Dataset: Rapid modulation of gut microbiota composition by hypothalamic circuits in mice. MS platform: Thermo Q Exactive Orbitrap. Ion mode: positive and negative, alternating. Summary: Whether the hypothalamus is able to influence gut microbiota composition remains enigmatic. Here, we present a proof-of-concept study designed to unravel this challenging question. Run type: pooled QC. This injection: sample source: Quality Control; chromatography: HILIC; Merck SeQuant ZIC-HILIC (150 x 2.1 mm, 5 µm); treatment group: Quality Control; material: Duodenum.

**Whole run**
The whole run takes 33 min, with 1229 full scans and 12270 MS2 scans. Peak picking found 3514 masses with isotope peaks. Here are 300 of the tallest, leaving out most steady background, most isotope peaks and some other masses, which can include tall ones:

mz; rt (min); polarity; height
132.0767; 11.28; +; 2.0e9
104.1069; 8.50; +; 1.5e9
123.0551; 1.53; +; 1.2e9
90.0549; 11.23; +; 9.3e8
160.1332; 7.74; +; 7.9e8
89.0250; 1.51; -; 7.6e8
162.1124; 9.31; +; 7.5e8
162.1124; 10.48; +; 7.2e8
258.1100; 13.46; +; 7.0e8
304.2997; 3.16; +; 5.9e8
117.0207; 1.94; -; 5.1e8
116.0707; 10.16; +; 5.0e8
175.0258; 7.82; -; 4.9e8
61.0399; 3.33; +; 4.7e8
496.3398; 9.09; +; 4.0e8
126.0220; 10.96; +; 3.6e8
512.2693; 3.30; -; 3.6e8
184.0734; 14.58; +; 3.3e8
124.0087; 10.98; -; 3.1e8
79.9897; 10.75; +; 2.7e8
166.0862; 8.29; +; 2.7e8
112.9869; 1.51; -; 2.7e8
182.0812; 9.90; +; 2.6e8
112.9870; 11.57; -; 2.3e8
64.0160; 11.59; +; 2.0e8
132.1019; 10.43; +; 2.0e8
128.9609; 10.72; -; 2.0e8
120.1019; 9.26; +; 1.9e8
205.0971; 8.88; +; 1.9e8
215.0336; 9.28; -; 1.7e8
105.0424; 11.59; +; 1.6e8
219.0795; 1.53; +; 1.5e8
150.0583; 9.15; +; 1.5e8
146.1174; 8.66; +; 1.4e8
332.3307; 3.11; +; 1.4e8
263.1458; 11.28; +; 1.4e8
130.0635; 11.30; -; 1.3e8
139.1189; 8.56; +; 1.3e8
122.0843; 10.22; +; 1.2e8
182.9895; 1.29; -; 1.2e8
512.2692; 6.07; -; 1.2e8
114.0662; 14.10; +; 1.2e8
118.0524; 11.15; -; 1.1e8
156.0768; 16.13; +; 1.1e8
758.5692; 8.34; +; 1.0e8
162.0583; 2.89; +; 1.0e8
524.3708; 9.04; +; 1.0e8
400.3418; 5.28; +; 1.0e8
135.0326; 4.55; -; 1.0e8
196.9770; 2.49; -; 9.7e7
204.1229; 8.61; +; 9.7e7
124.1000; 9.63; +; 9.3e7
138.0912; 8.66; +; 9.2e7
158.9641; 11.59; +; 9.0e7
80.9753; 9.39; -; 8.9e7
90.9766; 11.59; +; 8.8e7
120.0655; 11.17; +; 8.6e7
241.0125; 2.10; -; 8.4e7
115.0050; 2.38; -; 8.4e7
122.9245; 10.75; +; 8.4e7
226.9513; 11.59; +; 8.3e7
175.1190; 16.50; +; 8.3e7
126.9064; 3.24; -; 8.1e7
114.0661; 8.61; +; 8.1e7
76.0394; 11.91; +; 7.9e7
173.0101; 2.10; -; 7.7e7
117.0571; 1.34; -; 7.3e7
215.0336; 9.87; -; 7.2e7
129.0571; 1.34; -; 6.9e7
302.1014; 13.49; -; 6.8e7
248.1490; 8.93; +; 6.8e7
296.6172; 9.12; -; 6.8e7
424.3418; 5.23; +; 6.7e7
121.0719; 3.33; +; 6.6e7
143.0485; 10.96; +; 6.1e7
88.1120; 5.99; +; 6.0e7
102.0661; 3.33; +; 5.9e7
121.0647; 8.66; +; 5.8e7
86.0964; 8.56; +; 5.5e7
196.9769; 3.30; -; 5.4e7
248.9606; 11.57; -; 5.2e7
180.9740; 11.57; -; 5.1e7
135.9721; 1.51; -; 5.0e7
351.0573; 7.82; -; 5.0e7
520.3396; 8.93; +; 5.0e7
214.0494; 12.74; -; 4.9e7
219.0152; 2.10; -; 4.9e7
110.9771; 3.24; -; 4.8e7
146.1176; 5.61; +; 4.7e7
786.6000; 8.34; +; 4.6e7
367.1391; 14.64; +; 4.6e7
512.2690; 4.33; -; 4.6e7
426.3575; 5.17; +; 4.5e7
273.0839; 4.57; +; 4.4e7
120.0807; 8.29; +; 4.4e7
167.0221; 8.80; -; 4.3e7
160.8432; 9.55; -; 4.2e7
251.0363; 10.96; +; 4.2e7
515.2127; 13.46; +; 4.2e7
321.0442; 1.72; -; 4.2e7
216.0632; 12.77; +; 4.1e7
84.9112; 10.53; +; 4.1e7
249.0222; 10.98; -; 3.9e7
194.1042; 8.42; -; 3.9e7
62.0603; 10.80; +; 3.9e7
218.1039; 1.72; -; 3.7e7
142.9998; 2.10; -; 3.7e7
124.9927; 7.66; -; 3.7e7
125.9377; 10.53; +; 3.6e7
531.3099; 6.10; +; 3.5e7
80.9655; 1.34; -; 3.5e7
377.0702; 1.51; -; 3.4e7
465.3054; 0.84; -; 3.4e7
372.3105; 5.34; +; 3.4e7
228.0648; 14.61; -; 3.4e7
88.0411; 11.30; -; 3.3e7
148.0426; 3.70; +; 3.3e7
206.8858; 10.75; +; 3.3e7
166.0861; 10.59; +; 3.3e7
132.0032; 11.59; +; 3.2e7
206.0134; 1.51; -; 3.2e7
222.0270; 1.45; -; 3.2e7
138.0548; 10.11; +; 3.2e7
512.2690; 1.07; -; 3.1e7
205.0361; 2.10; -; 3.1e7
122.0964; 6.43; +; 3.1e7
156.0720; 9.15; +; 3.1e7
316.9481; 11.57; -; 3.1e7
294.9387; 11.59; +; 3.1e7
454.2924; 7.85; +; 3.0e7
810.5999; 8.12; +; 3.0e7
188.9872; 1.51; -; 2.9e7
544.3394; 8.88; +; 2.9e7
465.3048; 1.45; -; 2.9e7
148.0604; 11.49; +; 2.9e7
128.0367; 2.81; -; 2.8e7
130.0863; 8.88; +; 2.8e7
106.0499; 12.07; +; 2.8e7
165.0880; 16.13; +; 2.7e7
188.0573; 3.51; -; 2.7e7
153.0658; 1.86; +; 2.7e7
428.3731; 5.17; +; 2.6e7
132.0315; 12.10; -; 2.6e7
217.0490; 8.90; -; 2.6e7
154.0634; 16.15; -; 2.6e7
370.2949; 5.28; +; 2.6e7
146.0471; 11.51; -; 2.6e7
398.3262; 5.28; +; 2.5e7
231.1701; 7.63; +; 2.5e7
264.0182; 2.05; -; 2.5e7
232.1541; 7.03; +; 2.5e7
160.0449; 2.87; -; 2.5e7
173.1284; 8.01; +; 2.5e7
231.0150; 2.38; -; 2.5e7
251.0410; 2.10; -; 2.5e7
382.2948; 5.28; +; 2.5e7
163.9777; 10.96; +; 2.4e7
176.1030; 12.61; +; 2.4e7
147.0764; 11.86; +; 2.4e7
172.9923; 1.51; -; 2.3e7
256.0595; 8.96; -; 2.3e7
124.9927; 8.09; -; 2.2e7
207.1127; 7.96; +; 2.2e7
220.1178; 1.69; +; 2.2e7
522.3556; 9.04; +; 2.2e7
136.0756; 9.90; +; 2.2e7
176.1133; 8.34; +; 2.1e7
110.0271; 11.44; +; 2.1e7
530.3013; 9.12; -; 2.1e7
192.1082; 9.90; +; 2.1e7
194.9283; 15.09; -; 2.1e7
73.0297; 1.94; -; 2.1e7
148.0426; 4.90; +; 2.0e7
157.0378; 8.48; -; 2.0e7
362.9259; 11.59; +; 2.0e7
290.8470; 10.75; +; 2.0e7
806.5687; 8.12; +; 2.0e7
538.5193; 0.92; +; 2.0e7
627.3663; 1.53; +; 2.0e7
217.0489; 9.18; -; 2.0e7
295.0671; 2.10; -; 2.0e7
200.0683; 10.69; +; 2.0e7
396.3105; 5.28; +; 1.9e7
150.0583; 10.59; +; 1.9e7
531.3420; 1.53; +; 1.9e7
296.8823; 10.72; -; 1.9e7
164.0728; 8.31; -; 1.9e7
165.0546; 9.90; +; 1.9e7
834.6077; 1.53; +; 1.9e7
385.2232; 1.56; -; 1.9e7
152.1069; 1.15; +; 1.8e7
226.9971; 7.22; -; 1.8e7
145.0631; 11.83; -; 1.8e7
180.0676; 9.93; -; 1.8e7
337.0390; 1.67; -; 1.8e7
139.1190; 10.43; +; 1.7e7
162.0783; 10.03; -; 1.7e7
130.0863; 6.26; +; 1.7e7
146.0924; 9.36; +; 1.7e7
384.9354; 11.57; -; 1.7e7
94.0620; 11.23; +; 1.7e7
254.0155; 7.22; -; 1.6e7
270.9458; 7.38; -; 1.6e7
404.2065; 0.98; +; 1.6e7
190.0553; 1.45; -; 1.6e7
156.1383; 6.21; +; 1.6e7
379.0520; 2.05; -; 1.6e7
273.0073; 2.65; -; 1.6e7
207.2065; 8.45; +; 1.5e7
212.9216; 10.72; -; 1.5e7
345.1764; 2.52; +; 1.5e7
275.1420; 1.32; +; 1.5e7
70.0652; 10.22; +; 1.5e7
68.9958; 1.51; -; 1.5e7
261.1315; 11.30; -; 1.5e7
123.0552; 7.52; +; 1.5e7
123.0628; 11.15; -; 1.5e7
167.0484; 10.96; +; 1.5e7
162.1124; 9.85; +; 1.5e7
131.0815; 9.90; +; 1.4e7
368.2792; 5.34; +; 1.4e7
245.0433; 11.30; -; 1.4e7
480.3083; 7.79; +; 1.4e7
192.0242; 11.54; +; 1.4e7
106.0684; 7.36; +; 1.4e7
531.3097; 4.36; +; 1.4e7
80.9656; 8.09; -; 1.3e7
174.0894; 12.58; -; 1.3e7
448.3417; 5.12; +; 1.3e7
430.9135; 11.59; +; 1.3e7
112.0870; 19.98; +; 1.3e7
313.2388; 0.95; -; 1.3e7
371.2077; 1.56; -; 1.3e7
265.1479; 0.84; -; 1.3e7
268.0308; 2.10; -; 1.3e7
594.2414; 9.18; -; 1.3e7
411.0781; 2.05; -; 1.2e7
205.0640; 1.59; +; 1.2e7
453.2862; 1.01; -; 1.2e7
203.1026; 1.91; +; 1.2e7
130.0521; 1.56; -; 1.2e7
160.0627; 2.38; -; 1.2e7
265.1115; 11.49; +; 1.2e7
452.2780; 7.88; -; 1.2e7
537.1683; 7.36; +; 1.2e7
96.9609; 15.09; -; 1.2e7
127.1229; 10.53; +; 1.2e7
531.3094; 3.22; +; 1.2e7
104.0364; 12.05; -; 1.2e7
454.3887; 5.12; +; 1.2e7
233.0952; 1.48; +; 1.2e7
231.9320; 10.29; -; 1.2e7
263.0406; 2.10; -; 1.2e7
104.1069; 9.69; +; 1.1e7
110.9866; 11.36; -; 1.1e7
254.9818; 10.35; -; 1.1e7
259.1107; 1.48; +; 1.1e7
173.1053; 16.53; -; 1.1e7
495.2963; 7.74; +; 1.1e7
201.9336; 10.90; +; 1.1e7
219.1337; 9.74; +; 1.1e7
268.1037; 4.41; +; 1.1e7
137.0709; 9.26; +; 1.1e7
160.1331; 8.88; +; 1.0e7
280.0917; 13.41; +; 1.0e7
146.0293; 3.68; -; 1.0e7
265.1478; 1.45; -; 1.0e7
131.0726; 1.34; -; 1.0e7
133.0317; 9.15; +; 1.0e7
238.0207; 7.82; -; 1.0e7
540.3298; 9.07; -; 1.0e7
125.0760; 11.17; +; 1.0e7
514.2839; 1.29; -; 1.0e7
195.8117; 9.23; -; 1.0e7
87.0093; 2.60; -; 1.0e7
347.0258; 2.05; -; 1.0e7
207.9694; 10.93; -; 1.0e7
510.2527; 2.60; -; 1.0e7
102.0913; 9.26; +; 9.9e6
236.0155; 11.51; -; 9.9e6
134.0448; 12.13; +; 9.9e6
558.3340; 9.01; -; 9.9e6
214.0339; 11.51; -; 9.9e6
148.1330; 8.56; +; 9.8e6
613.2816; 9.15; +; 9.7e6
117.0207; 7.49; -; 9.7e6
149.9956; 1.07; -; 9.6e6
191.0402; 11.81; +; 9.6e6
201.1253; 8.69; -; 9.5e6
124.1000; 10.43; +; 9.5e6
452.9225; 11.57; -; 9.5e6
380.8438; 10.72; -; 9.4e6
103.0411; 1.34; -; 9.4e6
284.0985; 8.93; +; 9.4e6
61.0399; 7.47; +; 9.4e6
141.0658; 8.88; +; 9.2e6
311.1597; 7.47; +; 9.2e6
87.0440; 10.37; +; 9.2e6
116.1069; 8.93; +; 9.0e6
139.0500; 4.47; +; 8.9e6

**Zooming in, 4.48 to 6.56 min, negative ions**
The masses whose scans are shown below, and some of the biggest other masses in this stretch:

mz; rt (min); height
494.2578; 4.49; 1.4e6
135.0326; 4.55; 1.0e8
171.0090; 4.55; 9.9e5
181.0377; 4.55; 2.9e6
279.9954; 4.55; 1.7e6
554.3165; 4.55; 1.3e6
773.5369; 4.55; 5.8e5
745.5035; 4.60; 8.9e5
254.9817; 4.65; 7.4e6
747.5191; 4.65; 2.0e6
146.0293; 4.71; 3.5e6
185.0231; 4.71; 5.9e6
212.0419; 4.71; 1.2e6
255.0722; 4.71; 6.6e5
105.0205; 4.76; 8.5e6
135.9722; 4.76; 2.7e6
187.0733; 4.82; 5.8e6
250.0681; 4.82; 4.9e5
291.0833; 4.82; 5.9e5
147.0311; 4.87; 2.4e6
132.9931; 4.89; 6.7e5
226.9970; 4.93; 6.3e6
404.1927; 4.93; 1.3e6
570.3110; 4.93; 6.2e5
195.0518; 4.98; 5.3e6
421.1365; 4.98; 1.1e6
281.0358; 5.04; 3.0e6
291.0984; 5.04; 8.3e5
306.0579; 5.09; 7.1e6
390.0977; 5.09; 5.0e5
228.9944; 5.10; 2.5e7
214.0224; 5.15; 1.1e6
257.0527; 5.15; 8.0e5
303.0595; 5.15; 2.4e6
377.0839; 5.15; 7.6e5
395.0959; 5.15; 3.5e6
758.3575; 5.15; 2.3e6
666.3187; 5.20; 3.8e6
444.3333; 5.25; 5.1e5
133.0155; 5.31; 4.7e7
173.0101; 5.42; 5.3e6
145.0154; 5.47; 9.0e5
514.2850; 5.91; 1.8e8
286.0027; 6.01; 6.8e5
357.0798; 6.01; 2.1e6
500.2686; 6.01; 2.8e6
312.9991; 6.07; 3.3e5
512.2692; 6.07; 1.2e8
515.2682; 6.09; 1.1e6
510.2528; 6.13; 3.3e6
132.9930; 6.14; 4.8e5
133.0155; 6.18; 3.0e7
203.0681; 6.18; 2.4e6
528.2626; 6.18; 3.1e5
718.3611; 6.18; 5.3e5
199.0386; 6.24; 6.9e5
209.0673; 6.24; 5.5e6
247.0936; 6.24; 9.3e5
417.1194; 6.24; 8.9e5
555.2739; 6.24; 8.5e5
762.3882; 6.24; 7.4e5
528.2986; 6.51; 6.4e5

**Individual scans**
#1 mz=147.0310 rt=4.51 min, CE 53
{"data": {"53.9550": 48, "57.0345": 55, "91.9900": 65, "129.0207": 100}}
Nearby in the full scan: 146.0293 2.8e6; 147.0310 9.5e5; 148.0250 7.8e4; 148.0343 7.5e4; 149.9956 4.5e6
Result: Best ion formula, uncertain: C5H7O5-.

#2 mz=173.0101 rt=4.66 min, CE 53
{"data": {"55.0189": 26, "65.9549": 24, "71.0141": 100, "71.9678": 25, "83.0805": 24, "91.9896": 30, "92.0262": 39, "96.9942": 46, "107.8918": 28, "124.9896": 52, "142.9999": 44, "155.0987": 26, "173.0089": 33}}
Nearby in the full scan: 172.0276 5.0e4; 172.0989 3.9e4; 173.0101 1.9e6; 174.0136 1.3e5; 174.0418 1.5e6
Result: Ion C6H5O6-, likely [M-H]- of C6H6O6; structure open.

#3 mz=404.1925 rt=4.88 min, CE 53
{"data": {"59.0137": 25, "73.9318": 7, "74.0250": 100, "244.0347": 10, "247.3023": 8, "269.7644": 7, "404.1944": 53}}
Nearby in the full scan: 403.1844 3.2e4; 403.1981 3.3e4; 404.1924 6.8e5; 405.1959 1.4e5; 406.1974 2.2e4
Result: Best ion formula, uncertain: C18H30NO9-.
Peak formulas, by exact mass:
  59.0137 C2H3O2-
  74.0250 C2H4NO2-
  404.1944 C18H30NO9- precursor

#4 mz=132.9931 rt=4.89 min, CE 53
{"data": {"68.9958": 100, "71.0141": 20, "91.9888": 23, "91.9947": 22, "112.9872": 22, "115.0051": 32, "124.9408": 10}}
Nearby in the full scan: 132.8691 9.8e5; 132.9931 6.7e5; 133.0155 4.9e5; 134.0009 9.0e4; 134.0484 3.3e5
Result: Fragments with one fitting formula: 71.0141 C3H3O2-. The spectrum may be mixed.

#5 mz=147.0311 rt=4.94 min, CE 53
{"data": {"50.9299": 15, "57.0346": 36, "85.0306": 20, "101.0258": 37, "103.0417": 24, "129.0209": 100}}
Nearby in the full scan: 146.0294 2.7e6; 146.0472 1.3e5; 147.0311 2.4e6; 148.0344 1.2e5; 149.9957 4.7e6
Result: Neutral losses: H2O to 129.0209, CO2 to 103.0417, CH2O2 to 101.0258. Fragments with one fitting formula: 57.0346 C3H5O-.

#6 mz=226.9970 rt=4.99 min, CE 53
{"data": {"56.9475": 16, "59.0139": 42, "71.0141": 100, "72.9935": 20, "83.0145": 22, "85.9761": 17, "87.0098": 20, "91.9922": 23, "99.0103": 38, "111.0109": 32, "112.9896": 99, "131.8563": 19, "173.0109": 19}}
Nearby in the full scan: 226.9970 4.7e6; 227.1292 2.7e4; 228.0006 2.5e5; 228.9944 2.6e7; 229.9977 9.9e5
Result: Fragments with one fitting formula: 72.9935 C2HO3-, 71.0141 C3H3O2-, 59.0139 C2H3O2-.

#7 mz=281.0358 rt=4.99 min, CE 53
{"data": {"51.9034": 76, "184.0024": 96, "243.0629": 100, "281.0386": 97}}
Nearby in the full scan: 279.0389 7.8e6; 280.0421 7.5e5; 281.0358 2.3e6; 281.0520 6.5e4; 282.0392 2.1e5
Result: Best ion formula, uncertain: C9H12ClN2O6-. The selected precursor is its M+2 isotope peak.

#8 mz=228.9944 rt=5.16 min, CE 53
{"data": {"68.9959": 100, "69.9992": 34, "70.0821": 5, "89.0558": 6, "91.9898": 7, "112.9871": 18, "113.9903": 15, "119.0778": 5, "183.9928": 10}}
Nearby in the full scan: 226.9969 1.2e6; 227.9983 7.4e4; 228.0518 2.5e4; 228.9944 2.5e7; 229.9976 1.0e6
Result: Ion formula C4H3F6O4-; adduct and structure open. Class: Organooxygen compounds. This scan alone may not settle the call.
Peak formulas, by exact mass:
  68.9959 CF3-

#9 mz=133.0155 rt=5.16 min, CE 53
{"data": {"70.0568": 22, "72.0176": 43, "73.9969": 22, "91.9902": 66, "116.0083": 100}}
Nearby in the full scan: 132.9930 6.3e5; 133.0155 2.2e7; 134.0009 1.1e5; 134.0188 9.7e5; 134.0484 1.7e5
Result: Best ion formula, uncertain: C5HN4O-. This scan alone may not settle the call. Much of the strong signal is not assigned to this ion.

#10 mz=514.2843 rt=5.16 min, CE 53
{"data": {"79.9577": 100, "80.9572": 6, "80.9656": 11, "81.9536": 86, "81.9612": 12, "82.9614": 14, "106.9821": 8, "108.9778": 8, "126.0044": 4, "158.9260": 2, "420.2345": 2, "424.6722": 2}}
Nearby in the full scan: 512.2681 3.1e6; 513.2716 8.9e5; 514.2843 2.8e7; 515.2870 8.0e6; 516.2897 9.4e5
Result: [M-H]- of C26H45NO7S; probably Taurocholic acid, CC(CCC(=O)NCCS(=O)(=O)O)C1CCC2C3C(O)CC4CC(O)CCC4(C)C3CC(O)C12C or a near isomer. Much of the strong signal is not assigned to this ion.

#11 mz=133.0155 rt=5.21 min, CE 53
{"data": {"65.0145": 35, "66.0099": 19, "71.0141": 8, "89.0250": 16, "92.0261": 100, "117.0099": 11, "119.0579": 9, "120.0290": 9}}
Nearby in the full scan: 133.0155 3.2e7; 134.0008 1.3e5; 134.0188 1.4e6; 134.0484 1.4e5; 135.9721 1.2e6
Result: Best ion formula, uncertain: C5HN4O-. Much of the strong signal is not assigned to this ion.

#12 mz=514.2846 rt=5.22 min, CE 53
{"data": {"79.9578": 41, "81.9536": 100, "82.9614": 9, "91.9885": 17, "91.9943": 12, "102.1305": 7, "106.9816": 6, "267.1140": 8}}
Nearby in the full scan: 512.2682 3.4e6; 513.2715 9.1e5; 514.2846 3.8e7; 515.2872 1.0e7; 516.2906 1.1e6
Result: Best ion formula, uncertain: C26H44NO7S-. Much of the strong signal is not assigned to this ion.

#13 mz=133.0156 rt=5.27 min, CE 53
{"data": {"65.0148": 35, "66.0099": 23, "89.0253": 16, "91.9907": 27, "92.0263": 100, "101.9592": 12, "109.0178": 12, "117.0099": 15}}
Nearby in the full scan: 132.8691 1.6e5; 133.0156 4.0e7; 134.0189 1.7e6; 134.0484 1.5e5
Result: Best ion formula, uncertain: C5HN4O-. Much of the strong signal is not assigned to this ion.

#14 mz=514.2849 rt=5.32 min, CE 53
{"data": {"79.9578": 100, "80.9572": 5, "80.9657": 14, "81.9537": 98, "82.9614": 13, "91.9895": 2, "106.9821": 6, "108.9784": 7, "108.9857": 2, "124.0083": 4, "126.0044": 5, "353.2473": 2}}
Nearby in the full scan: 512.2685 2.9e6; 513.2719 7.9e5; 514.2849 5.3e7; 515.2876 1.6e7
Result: Ion C26H44NO7S-, likely [M-H]- of C26H45NO7S; structure open. Class: Steroids and steroid derivatives.
Possible structures for C26H45NO7S [M-H]- (probability):
  0.07 taurohyocholic acid, CC(CCC(=O)NCCS(=O)(=O)O)C1CCC2C3C(O)C(O)C4CC(O)CCC4(C)C3CCC12C
  0.06 Taurocholic acid, CC(CCC(=O)NCCS(=O)(=O)O)C1CCC2C3C(O)CC4CC(O)CCC4(C)C3CC(O)C12C
  0.04 CC(CCC(=O)NCCS(=O)(=O)O)C1CCC2C3(O)CCC4CC(O)CCC4(C)C3CC(O)C12C
  0.83 something else
Peak formulas, by exact mass:
  80.9657 HO3S-
  124.0083 C2H6NO3S-
  126.0044 CH4NO6-

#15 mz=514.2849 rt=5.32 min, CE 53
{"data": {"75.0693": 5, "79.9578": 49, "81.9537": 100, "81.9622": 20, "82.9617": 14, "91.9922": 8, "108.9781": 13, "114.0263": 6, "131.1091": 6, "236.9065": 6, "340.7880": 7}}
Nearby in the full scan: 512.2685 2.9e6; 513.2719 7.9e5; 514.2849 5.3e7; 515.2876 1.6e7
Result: Best ion formula, uncertain: C26H44NO7S-. Much of the strong signal is not assigned to this ion.

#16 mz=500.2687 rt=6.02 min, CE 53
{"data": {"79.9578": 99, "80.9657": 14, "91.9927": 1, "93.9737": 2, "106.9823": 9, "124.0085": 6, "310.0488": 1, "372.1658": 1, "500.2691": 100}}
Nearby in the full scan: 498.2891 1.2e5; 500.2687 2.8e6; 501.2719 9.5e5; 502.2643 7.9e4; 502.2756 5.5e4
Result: [M-H]- of C25H43NO7S; probably CC(CC(=O)NCCS(=O)(=O)O)C1CCC2C3C(O)CC4CC(O)CCC4(C)C3CC(O)C12C or a near isomer. Class: Steroids and steroid derivatives.
Possible structures for C25H43NO7S [M-H]- (probability):
  0.16 CC(CC(=O)NCCS(=O)(=O)O)C1CCC2C3C(O)CC4CC(O)CCC4(C)C3CC(O)C12C
  0.04 CC(CC(=O)NCCS(=O)(=O)O)C1CCC2C3C(O)C(O)C4CC(O)CCC4(C)C3CCC12C (in silico)
  0.03 CC12CCC(O)CC1CC(O)C1C2CC(O)C2(C)C(CCCC(=O)NCCS(=O)(=O)O)CCC12
  0.77 something else
Peak formulas, by exact mass:
  80.9657 HO3S-
  124.0085 C2H6NO3S-
  500.2691 C25H42NO7S- precursor

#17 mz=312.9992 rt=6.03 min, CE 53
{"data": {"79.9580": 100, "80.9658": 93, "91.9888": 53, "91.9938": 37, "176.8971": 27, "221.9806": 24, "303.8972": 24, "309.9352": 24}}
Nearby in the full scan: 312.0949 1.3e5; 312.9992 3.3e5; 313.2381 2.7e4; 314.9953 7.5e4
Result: Likely inorganic or metal-containing ion.

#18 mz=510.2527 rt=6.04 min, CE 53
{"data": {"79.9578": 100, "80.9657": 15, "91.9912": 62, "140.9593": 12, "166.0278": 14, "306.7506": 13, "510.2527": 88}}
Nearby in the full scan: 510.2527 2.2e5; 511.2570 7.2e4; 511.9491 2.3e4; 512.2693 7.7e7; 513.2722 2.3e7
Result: Best ion formula, uncertain: C26H40NO7S-.
Peak formulas, by exact mass:
  80.9657 HO3S-
  166.0278 C8H6O4-•
  510.2527 C26H40NO7S- precursor

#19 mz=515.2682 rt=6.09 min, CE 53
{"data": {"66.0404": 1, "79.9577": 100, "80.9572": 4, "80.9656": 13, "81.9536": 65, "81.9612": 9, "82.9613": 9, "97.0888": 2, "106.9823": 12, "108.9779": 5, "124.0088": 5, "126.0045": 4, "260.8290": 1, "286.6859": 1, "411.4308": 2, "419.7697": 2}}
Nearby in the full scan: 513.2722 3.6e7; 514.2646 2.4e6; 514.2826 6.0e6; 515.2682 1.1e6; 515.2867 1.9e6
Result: Best ion formula, uncertain: C26H43O8S-. Class: Steroids and steroid derivatives. The spectrum may be mixed.
Possible structures for C26H44O8S [M-H]- (probability):
  0.22 CC(CCC(=O)OCCS(=O)(=O)O)C1CCC2C3C(O)CC4CC(O)CCC4(C)C3CC(O)C12C
  0.03 CC(CCC(=O)OCCS(=O)(=O)O)C1CCC2C3C(O)C(O)C4CC(O)CCC4(C)C3CCC12C (in silico)
  0.75 something else
Peak formulas, by exact mass:
  80.9656 HO3S-

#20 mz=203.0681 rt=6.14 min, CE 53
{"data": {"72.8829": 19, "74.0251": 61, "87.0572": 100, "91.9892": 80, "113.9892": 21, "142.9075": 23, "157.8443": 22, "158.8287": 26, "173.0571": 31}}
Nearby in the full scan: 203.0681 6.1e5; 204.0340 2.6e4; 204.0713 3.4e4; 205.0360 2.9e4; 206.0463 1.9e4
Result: Best ion formula, uncertain: C7H11N2O5-. Class: Carboxylic acids and derivatives. This scan alone may not settle the call.
Possible structures for C7H12N2O5 [M-H]- (probability):
  0.16 2-[[(2S)-2-acetamido-3-hydroxypropanoyl]amino]acetic acid, CC(=O)NC(CO)C(=O)NCC(=O)O
  0.84 something else
Peak formulas, by exact mass:
  74.0251 C2H4NO2-
  87.0572 C3H7N2O-
  173.0571 C6H9N2O4-

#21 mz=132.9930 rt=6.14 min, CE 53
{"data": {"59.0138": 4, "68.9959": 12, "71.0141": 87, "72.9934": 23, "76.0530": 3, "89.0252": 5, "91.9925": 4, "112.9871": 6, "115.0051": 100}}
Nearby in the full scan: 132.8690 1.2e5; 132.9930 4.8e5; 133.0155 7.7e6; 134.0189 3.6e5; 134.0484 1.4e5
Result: Fragments with one fitting formula: 71.0141 C3H3O2-. The spectrum may be mixed.

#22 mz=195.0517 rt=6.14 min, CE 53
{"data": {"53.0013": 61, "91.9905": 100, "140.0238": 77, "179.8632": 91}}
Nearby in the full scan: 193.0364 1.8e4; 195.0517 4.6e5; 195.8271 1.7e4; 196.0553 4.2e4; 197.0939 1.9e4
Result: Best ion formula, uncertain: C6H11O7-. This scan alone may not settle the call. Much of the strong signal is not assigned to this ion.

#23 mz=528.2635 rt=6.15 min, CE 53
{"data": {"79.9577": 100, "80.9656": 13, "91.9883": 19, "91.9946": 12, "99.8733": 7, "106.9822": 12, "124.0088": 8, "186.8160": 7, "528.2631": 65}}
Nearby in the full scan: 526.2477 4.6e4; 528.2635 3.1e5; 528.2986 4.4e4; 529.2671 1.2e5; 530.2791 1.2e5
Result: Ranked ion formulas (unconfirmed): C26H42NO8S-, score 0.15.

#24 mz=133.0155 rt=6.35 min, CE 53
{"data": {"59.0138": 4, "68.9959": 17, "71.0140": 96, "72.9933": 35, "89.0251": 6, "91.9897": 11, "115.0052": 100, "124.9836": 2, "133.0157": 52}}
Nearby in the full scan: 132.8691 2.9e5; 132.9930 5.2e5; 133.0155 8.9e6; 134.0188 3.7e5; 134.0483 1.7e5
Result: Best ion formula, uncertain: C5HN4O-. This scan alone may not settle the call.

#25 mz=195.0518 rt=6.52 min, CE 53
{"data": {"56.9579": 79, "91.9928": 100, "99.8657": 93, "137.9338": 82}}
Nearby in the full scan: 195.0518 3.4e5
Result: Best ion formula, uncertain: C6H11O7-. This scan alone may not settle the call. Much of the strong signal is not assigned to this ion.

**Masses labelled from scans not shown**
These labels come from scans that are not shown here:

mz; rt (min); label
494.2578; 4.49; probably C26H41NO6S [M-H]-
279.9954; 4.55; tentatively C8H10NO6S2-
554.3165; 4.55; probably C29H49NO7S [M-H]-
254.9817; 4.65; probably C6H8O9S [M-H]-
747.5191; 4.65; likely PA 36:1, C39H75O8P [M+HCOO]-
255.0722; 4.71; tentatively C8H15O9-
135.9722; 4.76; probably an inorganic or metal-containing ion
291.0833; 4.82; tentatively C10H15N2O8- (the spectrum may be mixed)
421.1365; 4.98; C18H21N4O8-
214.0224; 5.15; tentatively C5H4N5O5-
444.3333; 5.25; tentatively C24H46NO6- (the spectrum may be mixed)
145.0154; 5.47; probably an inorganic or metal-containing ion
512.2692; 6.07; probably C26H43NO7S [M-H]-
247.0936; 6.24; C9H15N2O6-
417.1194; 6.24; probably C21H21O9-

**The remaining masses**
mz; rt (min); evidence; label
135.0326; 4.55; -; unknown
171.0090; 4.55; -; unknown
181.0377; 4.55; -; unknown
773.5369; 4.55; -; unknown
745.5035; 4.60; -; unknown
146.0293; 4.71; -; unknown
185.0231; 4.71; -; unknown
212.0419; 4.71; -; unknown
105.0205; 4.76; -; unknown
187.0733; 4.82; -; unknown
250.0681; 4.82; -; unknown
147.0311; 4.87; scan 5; unknown
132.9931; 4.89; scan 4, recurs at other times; unknown (perhaps background, or a peak's tail)
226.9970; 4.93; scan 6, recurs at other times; unknown (perhaps background, or a peak's tail)
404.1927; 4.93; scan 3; tentatively C18H30NO9-
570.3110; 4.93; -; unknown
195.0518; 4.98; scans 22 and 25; tentatively C6H11O7- (the spectrum may be mixed)
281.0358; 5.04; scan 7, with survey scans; probably an isotope peak of 279.0389
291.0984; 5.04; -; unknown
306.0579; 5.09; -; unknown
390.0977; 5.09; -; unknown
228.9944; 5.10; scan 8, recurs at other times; probably C4H3F6O4- (perhaps background, or a peak's tail)
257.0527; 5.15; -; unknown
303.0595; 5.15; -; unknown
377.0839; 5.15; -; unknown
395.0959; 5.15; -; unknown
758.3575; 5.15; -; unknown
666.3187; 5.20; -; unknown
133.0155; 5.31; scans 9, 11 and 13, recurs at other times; tentatively C5HN4O- (the spectrum may be mixed) (perhaps background, or a peak's tail)
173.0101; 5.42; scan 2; probably C6H6O6 [M-H]-
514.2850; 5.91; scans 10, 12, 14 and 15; likely Taurocholic acid or an isomer, C26H45NO7S [M-H]- (the spectrum may be mixed)
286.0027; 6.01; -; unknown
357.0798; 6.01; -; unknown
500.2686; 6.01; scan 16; likely CC(CC(=O)NCCS(=O)(=O)O)C1CCC2C3C(O)CC4CC(O)CCC4(C)C3CC(O)C12C or an isomer, C25H43NO7S [M-H]-
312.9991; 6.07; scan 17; probably an inorganic or metal-containing ion
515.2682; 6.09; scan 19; tentatively C26H43O8S- (the spectrum may be mixed)
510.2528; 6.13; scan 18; tentatively C26H40NO7S-
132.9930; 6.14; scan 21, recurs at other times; unknown (perhaps background, or a peak's tail)
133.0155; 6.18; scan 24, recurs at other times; tentatively C5HN4O- (perhaps background, or a peak's tail)
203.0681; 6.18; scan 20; tentatively C7H11N2O5-
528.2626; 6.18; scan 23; unknown
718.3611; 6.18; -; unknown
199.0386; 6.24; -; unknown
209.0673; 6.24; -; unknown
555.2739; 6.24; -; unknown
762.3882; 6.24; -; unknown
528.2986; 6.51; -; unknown